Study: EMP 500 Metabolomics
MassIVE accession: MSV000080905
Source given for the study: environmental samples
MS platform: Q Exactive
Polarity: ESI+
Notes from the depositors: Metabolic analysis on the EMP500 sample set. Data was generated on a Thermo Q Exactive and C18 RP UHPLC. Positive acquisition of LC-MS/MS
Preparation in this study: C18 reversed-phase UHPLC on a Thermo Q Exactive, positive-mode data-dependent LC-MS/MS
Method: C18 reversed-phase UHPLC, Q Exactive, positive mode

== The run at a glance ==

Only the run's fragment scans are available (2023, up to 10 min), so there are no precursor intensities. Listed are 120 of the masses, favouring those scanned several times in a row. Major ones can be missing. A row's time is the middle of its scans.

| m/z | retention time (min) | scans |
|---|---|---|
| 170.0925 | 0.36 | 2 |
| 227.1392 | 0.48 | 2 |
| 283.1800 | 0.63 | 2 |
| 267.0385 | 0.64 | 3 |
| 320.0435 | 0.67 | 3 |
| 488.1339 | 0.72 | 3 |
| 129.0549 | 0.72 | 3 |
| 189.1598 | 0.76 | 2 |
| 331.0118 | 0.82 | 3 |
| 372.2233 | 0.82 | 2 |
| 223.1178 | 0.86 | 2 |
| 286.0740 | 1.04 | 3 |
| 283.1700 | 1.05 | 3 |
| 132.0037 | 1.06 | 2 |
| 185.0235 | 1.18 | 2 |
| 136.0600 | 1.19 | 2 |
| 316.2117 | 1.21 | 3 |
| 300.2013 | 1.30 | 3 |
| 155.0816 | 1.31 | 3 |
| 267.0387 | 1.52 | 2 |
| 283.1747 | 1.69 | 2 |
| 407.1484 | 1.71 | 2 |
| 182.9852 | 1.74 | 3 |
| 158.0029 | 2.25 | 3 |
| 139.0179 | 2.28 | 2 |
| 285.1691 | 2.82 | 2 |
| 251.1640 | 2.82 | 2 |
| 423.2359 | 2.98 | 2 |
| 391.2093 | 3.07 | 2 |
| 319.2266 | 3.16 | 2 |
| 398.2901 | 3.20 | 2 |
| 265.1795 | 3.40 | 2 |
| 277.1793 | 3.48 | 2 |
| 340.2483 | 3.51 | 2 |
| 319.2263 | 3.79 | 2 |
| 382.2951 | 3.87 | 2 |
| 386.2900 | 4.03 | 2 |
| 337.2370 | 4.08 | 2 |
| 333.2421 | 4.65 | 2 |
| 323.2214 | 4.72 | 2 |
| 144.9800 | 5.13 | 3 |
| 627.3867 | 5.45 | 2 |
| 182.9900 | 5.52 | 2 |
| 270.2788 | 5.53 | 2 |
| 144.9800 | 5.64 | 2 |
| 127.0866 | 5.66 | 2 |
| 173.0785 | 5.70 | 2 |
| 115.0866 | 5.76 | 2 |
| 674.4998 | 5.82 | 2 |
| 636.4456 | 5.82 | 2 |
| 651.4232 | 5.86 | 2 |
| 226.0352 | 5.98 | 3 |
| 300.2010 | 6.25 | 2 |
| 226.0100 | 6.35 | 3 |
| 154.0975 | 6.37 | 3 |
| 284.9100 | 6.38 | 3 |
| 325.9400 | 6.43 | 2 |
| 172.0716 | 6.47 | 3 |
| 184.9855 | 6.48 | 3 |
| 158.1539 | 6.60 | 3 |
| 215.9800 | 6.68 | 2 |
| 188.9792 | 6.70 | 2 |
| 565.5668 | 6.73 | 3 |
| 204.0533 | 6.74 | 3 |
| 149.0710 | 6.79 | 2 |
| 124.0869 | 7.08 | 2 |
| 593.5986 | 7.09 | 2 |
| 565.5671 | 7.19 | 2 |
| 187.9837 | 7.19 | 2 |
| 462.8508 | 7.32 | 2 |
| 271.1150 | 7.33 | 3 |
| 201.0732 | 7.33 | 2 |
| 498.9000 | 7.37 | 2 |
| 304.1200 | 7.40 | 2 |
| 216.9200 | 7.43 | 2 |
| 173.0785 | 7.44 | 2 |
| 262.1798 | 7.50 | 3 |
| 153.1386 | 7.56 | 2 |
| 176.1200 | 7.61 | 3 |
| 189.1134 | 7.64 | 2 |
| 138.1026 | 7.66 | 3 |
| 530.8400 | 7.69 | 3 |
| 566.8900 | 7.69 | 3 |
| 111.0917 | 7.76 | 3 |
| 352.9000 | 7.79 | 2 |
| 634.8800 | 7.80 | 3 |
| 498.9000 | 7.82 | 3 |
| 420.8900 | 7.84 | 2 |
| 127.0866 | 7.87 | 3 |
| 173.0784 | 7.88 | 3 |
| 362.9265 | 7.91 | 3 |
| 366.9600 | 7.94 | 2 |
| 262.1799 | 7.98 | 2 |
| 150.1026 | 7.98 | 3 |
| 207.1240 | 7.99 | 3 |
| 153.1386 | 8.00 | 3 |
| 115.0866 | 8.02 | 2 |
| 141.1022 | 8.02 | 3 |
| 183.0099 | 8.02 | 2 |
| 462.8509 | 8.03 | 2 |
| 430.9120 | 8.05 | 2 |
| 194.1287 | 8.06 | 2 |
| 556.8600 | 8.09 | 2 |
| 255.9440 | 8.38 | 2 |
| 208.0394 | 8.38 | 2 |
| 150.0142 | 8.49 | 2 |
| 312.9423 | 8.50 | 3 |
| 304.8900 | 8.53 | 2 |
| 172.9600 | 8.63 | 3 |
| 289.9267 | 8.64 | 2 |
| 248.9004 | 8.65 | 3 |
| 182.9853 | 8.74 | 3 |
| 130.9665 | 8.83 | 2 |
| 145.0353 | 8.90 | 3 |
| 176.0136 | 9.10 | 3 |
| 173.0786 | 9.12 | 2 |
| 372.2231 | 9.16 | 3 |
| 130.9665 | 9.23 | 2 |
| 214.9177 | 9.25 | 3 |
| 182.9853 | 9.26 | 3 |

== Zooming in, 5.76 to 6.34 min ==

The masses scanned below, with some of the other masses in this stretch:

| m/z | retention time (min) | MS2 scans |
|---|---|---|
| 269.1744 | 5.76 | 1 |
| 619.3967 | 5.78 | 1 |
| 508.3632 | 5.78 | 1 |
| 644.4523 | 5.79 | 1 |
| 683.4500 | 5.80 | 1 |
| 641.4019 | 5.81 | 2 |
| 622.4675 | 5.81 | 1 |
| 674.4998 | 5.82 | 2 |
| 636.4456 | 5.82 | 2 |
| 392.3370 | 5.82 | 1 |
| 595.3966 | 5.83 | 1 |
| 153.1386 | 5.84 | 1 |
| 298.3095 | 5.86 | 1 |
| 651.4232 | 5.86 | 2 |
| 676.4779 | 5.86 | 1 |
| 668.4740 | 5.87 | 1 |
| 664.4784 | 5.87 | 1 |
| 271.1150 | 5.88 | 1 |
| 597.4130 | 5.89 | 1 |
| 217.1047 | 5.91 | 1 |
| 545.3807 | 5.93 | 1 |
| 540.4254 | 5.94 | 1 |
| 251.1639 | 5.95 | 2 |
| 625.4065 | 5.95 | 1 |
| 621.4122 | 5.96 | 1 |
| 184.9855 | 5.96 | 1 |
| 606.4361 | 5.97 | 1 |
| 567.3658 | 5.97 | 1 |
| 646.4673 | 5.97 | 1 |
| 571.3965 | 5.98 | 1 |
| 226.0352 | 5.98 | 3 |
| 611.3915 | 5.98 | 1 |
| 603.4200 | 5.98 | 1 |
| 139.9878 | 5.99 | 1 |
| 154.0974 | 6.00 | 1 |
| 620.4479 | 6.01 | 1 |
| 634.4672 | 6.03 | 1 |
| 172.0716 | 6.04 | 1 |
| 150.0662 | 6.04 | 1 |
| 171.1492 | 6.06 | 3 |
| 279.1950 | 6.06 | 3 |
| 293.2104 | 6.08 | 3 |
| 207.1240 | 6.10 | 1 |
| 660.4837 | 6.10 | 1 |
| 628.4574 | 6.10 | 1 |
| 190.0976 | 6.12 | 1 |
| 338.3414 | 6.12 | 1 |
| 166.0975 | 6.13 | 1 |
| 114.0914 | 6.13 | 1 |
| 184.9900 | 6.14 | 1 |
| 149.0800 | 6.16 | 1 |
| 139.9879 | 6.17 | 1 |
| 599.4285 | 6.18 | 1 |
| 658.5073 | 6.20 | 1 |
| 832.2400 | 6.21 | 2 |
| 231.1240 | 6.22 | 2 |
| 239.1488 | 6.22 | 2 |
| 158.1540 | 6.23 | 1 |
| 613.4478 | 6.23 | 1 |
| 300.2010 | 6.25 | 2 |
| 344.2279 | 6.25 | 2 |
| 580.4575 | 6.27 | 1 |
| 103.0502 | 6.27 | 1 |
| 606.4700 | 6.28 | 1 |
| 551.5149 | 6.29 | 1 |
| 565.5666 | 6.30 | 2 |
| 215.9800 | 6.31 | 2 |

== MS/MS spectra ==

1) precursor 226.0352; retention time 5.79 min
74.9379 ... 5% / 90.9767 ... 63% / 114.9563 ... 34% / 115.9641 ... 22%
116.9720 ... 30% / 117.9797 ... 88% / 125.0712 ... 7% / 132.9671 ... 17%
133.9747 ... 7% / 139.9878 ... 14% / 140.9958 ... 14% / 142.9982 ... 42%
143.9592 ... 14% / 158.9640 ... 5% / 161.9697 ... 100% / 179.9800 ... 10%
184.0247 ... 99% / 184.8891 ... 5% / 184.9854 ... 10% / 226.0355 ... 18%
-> Likely inorganic or metal-containing ion. This scan alone may not settle the call. Confidence 0.78.

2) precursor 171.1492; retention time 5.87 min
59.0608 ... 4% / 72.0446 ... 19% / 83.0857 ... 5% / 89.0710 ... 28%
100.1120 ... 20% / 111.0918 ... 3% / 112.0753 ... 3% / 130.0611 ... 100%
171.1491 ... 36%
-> C9H19N2O+; most likely C9H18N2O as [M+H]+. No structure assigned.

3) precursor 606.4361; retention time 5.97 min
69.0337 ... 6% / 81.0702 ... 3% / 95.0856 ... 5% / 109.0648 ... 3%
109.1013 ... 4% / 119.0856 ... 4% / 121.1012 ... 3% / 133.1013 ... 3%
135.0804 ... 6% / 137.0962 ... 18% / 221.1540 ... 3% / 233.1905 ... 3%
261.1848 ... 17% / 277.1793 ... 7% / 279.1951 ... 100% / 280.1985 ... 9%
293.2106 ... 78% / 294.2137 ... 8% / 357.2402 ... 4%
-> Tentative composition C35H60NO7+. Confidence 0.51.
Peaks: 69.0337 = C4H5O+; 95.0856 = C7H11+; 135.0804 = C9H11O+; 137.0962 = C9H13O+; 261.1848 = C17H25O2+; 277.1793 = C17H25O3+; 279.1951 = C17H27O3+; 293.2106 = C18H29O3+

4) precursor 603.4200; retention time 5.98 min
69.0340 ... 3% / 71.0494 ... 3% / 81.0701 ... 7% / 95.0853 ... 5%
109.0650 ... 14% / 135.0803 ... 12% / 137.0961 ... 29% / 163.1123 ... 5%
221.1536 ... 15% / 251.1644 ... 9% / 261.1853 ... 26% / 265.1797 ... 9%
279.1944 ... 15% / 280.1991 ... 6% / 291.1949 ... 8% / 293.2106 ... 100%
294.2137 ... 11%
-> Fragments with one fitting formula: 163.1123 C11H15O+, 81.0701 C6H9+. Candidate ion formulas, none certain: C31H59N2O9+ 0.09. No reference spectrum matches.

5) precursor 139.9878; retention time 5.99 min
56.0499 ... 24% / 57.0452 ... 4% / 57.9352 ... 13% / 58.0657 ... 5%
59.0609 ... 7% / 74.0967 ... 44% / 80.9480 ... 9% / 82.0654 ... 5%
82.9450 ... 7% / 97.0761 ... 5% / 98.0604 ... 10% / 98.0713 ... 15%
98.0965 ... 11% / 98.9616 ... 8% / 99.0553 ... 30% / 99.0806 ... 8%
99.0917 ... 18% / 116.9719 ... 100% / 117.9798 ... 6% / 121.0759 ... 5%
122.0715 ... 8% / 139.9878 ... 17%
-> Probably not a sample metabolite as such: nickel adduct ion, NiC4H6N2+. Confidence 0.60.

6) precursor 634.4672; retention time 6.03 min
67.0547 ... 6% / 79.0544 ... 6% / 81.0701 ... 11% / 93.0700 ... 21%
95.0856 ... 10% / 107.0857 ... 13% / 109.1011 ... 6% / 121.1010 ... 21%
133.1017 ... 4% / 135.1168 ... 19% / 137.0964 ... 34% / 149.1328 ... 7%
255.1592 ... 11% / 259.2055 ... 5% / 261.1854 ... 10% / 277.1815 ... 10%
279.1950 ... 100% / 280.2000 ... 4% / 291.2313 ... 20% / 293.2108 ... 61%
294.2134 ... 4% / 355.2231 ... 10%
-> Tentative composition C37H64NO7+. Confidence 0.57.
Peaks: 67.0547 = C5H7+; 79.0544 = C6H7+; 81.0701 = C6H9+; 93.0700 = C7H9+; 95.0856 = C7H11+; 107.0857 = C8H11+; 109.1011 = C8H13+; 121.1010 = C9H13+; 133.1017 = C10H13+; 135.1168 = C10H15+; 137.0964 = C9H13O+; 149.1328 = C11H17+; 255.1592 = C14H23O4+; 259.2055 = C18H27O+; 261.1854 = C17H25O2+; 277.1815 = C17H25O3+; 279.1950 = C17H27O3+; 291.2313 = C19H31O2+; 293.2108 = C18H29O3+

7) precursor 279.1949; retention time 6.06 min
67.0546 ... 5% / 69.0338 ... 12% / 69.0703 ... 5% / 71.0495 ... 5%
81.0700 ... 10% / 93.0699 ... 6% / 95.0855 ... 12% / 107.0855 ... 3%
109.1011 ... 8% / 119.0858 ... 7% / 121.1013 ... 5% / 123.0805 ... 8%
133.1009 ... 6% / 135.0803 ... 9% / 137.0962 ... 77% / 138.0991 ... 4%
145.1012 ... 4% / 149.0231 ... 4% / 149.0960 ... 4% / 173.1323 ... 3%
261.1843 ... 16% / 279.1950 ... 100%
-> Composition C17H27O3+; not identified further. Confidence 0.99.
Peaks: 67.0546 = C5H7+; 69.0338 = C4H5O+; 69.0703 = C5H9+; 71.0495 = C4H7O+; 81.0700 = C6H9+; 93.0699 = C7H9+; 95.0855 = C7H11+; 107.0855 = C8H11+; 109.1011 = C8H13+; 119.0858 = C9H11+; 121.1013 = C9H13+; 123.0805 = C8H11O+; 133.1009 = C10H13+; 135.0803 = C9H11O+; 137.0962 = C9H13O+; 145.1012 = C11H13+; 149.0960 = C10H13O+; 173.1323 = C13H17+; 261.1843 = C17H25O2+ loss of H2O; 279.1950 = precursor

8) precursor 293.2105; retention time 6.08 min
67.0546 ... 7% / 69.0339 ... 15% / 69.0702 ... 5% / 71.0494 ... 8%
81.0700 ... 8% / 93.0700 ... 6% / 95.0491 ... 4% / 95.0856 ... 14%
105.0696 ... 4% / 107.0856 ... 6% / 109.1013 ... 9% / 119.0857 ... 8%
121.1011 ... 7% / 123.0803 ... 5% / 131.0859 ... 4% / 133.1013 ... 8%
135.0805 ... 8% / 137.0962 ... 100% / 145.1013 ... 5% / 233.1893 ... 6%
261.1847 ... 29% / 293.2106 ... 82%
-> Composition C18H29O3+; not identified further. Confidence 1.00.
Peaks: 67.0546 = C5H7+; 69.0339 = C4H5O+; 69.0702 = C5H9+; 71.0494 = C4H7O+; 81.0700 = C6H9+; 93.0700 = C7H9+; 95.0491 = C6H7O+; 95.0856 = C7H11+; 105.0696 = C8H9+; 107.0856 = C8H11+; 109.1013 = C8H13+; 119.0857 = C9H11+; 121.1011 = C9H13+; 123.0803 = C8H11O+; 133.1013 = C10H13+; 135.0805 = C9H11O+; 137.0962 = C9H13O+; 145.1013 = C11H13+; 233.1893 = C16H25O+ loss of C2H4O2; 261.1847 = C17H25O2+ loss of CH4O; 293.2106 = precursor

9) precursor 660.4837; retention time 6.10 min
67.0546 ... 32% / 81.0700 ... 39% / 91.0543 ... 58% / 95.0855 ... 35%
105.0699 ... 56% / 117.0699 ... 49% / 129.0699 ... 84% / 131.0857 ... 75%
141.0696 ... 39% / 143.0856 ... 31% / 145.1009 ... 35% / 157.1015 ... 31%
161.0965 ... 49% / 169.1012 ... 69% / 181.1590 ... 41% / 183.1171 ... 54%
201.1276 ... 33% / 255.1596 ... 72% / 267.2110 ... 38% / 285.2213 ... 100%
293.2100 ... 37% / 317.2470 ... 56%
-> Candidate ion formulas, none certain: C39H66NO7+ 0.53. If C39H66NO7+: peaks explained: 317.2470 C21H33O2+, 293.2100 C18H29O3+, 285.2213 C20H29O+, 267.2110 C20H27+, 255.1596 C14H23O4+, 201.1276 C14H17O+, 183.1171 C14H15+, 181.1590 C12H21O+, 169.1012 C13H13+, 161.0965 C11H13O+, 157.1015 C12H13+, 145.1009 C11H13+, 143.0856 C11H11+, 141.0696 C11H9+, 131.0857 C10H11+, 129.0699 C10H9+, 117.0699 C9H9+, 105.0699 C8H9+, 95.0855 C7H11+, 91.0543 C7H7+, 81.0700 C6H9+, 67.0546 C5H7+. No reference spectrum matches.

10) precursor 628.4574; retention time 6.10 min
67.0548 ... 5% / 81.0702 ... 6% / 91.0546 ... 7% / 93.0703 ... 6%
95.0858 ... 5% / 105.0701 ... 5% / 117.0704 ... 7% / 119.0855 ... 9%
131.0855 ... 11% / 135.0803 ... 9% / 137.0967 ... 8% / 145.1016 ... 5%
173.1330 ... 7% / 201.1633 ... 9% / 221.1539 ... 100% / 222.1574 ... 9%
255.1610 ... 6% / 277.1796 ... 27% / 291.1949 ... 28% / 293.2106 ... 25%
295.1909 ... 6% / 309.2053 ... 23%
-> Fragments with one fitting formula: 173.1330 C13H17+, 145.1016 C11H13+, 137.0967 C9H13O+, 131.0855 C10H11+, 119.0855 C9H11+, 117.0704 C9H9+, 105.0701 C8H9+, 95.0858 C7H11+, 93.0703 C7H9+, 91.0546 C7H7+, 81.0702 C6H9+, 67.0548 C5H7+. Candidate ion formulas, none certain: C38H62NO6+ 0.48. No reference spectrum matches.

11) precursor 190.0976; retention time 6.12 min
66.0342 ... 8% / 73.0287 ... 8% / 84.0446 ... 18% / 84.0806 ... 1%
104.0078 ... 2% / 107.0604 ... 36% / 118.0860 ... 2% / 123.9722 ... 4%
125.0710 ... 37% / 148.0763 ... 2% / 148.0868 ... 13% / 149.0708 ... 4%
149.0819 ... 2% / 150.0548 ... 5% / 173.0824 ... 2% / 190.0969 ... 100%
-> Composition C10H12N3O+; not identified further. Confidence 1.00.
Peaks: 66.0342 = C4H4N+; 84.0446 = C4H6NO+; 107.0604 = C6H7N2+ loss of C4H5NO; 125.0710 = C6H9N2O+ loss of C4H3N; 148.0763 = C9H10NO+ loss of CH2N2; 148.0868 = C8H10N3+ loss of C2H2O; 149.0708 = C8H9N2O+ loss of C2H3N; 190.0969 = precursor

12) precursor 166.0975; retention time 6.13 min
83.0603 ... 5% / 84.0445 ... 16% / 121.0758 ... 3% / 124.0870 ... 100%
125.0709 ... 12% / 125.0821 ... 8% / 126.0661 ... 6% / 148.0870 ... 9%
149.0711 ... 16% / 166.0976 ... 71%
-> Composition C8H12N3O+; not identified further. Confidence 1.00.
Peaks: 83.0603 = C4H7N2+ loss of C4H5NO; 84.0445 = C4H6NO+ loss of C4H6N2; 124.0870 = C6H10N3+ loss of C2H2O; 125.0709 = C6H9N2O+ loss of C2H3N; 126.0661 = C5H8N3O+ loss of C3H4; 148.0870 = C8H10N3+ loss of H2O; 149.0711 = C8H9N2O+ loss of NH3; 166.0976 = precursor

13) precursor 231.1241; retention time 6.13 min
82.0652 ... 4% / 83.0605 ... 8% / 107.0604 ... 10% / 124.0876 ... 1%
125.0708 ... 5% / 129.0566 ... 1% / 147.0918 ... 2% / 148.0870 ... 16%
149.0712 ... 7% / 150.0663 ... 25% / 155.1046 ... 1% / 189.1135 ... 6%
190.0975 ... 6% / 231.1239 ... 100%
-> C12H15N4O+; most likely C12H14N4O as [M+H]+. No structure assigned. Confidence 0.88.
Peaks: 82.0652 = C5H8N+; 83.0605 = C4H7N2+; 107.0604 = C6H7N2+; 124.0876 = C6H10N3+; 125.0708 = C6H9N2O+; 147.0918 = C9H11N2+ loss of C3H4N2O; 148.0870 = C8H10N3+ loss of C4H5NO; 149.0712 = C8H9N2O+ loss of C4H6N2; 150.0663 = C7H8N3O+ loss of C5H7N; 189.1135 = C10H13N4+ loss of C2H2O; 190.0975 = C10H12N3O+ loss of C2H3N; 231.1239 = precursor

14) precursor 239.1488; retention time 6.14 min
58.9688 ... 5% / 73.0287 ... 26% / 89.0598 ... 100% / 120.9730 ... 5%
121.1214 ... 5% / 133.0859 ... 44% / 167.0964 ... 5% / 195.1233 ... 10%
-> [M+H]+ of C10H22O6, probably pentaethylene glycol, OCCOCCOCCOCCOCCO. Confidence 0.86. Class: Organooxygen compounds.
Peaks: 73.0287 = C3H5O2+; 89.0598 = C4H9O2+; 133.0859 = C6H13O3+; 195.1233 = C8H19O5+ loss of C2H4O
Possible structures for C10H22O6 [M+H]+ (probability): pentaethylene glycol, OCCOCCOCCOCCOCCO: 0.86; something else: 0.14

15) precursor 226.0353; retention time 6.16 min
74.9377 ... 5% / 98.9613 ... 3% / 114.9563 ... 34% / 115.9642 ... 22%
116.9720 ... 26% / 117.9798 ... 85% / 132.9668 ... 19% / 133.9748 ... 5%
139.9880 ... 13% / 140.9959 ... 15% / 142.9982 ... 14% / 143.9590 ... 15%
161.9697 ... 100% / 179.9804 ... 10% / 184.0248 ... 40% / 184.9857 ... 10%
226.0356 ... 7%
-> Likely inorganic or metal-containing ion. This scan alone may not settle the call. Confidence 0.78.

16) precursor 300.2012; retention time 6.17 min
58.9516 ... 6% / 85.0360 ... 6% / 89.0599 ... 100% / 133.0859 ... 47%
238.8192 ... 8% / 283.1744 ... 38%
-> C12H26O7, seen as [M+NH4]+; assigned to Hexaethylene glycol, OCCOCCOCCOCCOCCOCCO. Confidence 0.92. Class: Organooxygen compounds.
Peaks: 89.0599 = C4H9O2+; 133.0859 = C6H13O3+; 283.1744 = C12H27O7+ loss of NH3
Possible structures for C12H26O7 [M+NH4]+ (probability): Hexaethylene glycol, OCCOCCOCCOCCOCCOCCO: 0.92; something else: 0.08

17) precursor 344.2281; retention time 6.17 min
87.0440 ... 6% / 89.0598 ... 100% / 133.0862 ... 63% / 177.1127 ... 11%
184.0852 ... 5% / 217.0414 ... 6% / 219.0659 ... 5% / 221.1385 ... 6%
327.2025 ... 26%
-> C14H30O8, seen as [M+NH4]+; assigned to heptaethylene glycol, OCCOCCOCCOCCOCCOCCOCCO. Confidence 0.95. Class: Organooxygen compounds.
Peaks: 87.0440 = C4H7O2+; 89.0598 = C4H9O2+; 133.0862 = C6H13O3+; 177.1127 = C8H17O4+; 327.2025 = C14H31O8+ loss of NH3
Possible structures for C14H30O8 [M+NH4]+ (probability): heptaethylene glycol, OCCOCCOCCOCCOCCOCCOCCO: 0.95; something else: 0.05

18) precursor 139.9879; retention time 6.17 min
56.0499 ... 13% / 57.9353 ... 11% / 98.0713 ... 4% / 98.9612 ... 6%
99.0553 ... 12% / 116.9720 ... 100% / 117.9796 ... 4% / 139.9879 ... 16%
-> Probably not a sample metabolite as such: nickel adduct ion, NiC4H6N2+. Confidence 0.60.

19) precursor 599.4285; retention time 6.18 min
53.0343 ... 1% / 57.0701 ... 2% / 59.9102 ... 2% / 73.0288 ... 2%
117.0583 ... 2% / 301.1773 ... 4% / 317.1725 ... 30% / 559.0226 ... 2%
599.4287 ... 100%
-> Tentative composition C35H60NaO6+. Confidence 0.76.
Peaks: 57.0701 = C4H9+; 73.0288 = C3H5O2+; 301.1773 = C17H26NaO3+; 317.1725 = C17H26NaO4+; 599.4287 = precursor

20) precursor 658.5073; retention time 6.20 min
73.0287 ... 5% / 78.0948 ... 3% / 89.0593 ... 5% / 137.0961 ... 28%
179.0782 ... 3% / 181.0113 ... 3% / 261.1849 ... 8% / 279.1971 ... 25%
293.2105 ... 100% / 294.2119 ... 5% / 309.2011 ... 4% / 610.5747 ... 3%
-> Fragments with one fitting formula: 89.0593 C4H9O2+, 73.0287 C3H5O2+. Candidate ion formulas, none certain: C37H72NO6S+ 0.27. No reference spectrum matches.

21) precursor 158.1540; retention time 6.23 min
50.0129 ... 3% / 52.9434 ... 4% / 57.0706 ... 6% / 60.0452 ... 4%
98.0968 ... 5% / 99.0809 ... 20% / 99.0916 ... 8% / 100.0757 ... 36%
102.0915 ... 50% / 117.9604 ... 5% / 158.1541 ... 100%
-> C9H20NO+; most likely C9H19NO as [M+H]+. No structure assigned. Confidence 0.94.
Peaks: 57.0706 = C4H9+; 60.0452 = C2H6NO+ loss of C7H14; 98.0968 = C6H12N+ loss of C3H8O; 99.0809 = C6H11O+ loss of C3H9N; 100.0757 = C5H10NO+ loss of C4H10; 102.0915 = C5H12NO+ loss of C4H8; 158.1541 = precursor
Possible structures for C9H19NO [M+H]+ (probability): N,N-dibutylformamide, CCCCN(C=O)CCCC: 0.08; N-heptylacetamide, CCCCCCCNC(C)=O: 0.05; 3-methyl-N-propylpentanamide, CCCNC(=O)CC(C)CC: 0.05; something else: 0.82

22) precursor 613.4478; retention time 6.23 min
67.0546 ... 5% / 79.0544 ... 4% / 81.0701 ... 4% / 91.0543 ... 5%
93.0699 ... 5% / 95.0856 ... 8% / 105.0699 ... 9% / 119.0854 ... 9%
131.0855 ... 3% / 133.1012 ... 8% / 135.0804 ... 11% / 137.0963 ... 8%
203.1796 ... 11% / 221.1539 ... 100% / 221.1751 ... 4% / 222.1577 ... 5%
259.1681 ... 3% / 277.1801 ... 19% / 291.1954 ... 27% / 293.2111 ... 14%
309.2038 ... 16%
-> Tentative composition C38H61O6+. Confidence 0.57.
Peaks: 67.0546 = C5H7+; 81.0701 = C6H9+; 91.0543 = C7H7+; 93.0699 = C7H9+; 95.0856 = C7H11+; 105.0699 = C8H9+; 119.0854 = C9H11+; 133.1012 = C10H13+; 135.0804 = C9H11O+; 137.0963 = C9H13O+; 203.1796 = C15H23+; 221.1539 = C14H21O2+; 277.1801 = C17H25O3+; 291.1954 = C18H27O3+; 293.2111 = C18H29O3+

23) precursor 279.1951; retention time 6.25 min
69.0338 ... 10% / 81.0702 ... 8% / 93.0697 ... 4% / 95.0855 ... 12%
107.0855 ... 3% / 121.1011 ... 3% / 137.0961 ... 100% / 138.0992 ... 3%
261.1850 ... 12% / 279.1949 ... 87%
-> Composition C17H27O3+; not identified further. Confidence 0.99.
Peaks: 69.0338 = C4H5O+; 81.0702 = C6H9+; 95.0855 = C7H11+; 137.0961 = C9H13O+; 261.1850 = C17H25O2+ loss of H2O; 279.1949 = precursor

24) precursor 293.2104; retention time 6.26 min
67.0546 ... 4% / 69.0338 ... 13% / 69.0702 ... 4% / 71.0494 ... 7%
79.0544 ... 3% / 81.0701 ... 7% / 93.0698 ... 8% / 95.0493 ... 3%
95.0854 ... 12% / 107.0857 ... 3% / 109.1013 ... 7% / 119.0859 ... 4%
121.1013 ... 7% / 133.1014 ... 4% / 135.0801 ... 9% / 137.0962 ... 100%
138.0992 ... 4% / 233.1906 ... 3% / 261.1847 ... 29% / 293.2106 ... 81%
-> Composition C18H29O3+; not identified further. Confidence 1.00.
Peaks: 69.0338 = C4H5O+; 69.0702 = C5H9+; 71.0494 = C4H7O+; 81.0701 = C6H9+; 93.0698 = C7H9+; 95.0854 = C7H11+; 109.1013 = C8H13+; 119.0859 = C9H11+; 121.1013 = C9H13+; 133.1014 = C10H13+; 135.0801 = C9H11O+; 137.0962 = C9H13O+; 261.1847 = C17H25O2+ loss of CH4O; 293.2106 = precursor

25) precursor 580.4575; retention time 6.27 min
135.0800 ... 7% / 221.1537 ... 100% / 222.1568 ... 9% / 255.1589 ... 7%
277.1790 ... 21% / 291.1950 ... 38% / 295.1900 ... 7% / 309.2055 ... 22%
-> Tentative composition C34H62NO6+. Confidence 0.82.
Peaks: 135.0800 = C9H11O+; 221.1537 = C14H21O2+; 255.1589 = C14H23O4+; 277.1790 = C17H25O3+; 291.1950 = C18H27O3+; 295.1900 = C17H27O4+; 309.2055 = C18H29O4+
Possible structures for C34H58O6 [M+NH4]+ (probability): COC1C(CO)OC(OC2CCC3(C)C(=CCC4C3CCC3(C)C(C(C)CCCC(C)C)CCC43)C2)C(O)C1O: 0.14; something else: 0.86

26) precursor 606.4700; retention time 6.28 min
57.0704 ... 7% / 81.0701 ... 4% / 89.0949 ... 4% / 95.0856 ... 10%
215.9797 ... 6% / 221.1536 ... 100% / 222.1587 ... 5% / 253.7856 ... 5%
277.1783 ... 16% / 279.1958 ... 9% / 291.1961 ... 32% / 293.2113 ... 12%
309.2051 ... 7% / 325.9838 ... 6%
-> Fragments with one fitting formula: 95.0856 C7H11+, 57.0704 C4H9+. No confident formula. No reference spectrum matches.

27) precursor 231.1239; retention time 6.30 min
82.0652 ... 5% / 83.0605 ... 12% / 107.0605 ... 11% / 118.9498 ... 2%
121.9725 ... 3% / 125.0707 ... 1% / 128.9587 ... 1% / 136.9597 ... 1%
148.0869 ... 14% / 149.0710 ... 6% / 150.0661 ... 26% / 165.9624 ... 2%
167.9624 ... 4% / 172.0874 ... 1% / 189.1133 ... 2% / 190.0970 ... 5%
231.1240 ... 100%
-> C12H15N4O+; most likely C12H14N4O as [M+H]+. No structure assigned. Confidence 0.95.
Peaks: 82.0652 = C5H8N+; 83.0605 = C4H7N2+; 107.0605 = C6H7N2+; 125.0707 = C6H9N2O+; 148.0869 = C8H10N3+ loss of C4H5NO; 149.0710 = C8H9N2O+ loss of C4H6N2; 150.0661 = C7H8N3O+ loss of C5H7N; 172.0874 = C10H10N3+ loss of C2H5NO; 189.1133 = C10H13N4+ loss of C2H2O; 190.0970 = C10H12N3O+ loss of C2H3N; 231.1240 = precursor
Possible structures for C12H14N4O [M+H]+ (probability): Cc1cc(-n2c(C)nc(C)cc2=O)nc(C)n1 (in silico): 0.06; Cc1cc(N2N=C(C3CC3)CC2=O)nc(C)n1: 0.04; something else: 0.90

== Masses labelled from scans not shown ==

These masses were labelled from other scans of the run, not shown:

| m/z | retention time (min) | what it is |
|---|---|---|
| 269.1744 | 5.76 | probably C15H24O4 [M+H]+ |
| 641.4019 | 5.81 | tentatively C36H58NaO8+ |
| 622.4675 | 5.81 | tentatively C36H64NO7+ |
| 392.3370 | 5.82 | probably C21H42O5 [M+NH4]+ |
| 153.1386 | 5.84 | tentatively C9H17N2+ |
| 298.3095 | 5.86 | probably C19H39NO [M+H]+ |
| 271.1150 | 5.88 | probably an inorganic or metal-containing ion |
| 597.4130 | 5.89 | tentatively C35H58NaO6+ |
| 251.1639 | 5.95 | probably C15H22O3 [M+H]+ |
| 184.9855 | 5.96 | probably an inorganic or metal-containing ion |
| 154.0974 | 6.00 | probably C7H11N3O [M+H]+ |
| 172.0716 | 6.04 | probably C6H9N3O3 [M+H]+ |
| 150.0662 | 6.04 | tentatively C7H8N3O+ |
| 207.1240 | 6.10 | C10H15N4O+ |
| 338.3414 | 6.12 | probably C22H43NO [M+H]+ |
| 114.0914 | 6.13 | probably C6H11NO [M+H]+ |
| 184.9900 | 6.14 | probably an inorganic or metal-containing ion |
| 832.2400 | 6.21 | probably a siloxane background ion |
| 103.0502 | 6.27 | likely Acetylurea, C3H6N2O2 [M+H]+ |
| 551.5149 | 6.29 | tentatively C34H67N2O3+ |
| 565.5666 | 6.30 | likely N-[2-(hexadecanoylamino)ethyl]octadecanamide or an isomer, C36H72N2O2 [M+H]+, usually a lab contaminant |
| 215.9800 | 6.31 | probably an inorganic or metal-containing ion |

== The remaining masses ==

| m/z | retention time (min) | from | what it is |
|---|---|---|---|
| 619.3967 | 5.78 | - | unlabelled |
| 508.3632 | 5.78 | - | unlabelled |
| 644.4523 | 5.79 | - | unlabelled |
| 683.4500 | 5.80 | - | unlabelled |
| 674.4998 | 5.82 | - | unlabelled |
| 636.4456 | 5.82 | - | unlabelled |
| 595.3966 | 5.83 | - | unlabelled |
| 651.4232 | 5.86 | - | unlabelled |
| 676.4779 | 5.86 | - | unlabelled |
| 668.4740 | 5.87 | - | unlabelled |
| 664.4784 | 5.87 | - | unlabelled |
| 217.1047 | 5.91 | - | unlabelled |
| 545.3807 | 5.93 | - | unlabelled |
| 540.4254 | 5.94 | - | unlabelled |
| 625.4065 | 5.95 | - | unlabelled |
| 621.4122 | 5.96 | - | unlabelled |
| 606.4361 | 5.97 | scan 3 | tentatively C35H60NO7+ |
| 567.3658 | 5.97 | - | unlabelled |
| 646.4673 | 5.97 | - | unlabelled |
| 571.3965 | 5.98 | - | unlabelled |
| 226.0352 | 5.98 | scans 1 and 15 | probably an inorganic or metal-containing ion |
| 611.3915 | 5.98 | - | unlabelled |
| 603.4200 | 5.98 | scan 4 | unlabelled |
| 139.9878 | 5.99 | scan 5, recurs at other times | probably a nickel adduct ion (perhaps background, or a peak's tail) |
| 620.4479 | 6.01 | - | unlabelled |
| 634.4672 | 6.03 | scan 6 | tentatively C37H64NO7+ |
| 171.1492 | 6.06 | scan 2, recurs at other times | probably C9H18N2O [M+H]+ (perhaps background, or a peak's tail) |
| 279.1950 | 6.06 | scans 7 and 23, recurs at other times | C17H27O3+ (perhaps background, or a peak's tail) |
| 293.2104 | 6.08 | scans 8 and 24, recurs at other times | C18H29O3+ (perhaps background, or a peak's tail) |
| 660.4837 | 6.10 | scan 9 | unlabelled |
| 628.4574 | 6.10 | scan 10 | unlabelled |
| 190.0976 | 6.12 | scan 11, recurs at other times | C10H12N3O+ (perhaps background, or a peak's tail) |
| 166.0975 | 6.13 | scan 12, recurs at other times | C8H12N3O+ (perhaps background, or a peak's tail) |
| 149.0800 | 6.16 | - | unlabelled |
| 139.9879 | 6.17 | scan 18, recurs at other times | probably a nickel adduct ion (perhaps background, or a peak's tail) |
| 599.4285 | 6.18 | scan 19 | tentatively C35H60NaO6+ |
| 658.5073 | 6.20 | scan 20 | unlabelled |
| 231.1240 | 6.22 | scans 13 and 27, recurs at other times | probably C12H14N4O [M+H]+ (perhaps background, or a peak's tail) |
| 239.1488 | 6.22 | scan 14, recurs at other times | likely pentaethylene glycol, C10H22O6 [M+H]+, usually a lab contaminant (perhaps background, or a peak's tail) |
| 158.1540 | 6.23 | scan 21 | probably C9H19NO [M+H]+ |
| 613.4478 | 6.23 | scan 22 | tentatively C38H61O6+ |
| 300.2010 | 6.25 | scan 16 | Hexaethylene glycol, C12H26O7 [M+NH4]+, usually a lab contaminant |
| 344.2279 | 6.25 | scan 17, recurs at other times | heptaethylene glycol, C14H30O8 [M+NH4]+, usually a lab contaminant (perhaps background, or a peak's tail) |
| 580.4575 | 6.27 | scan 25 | tentatively C34H62NO6+ |
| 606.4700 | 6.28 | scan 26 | unlabelled |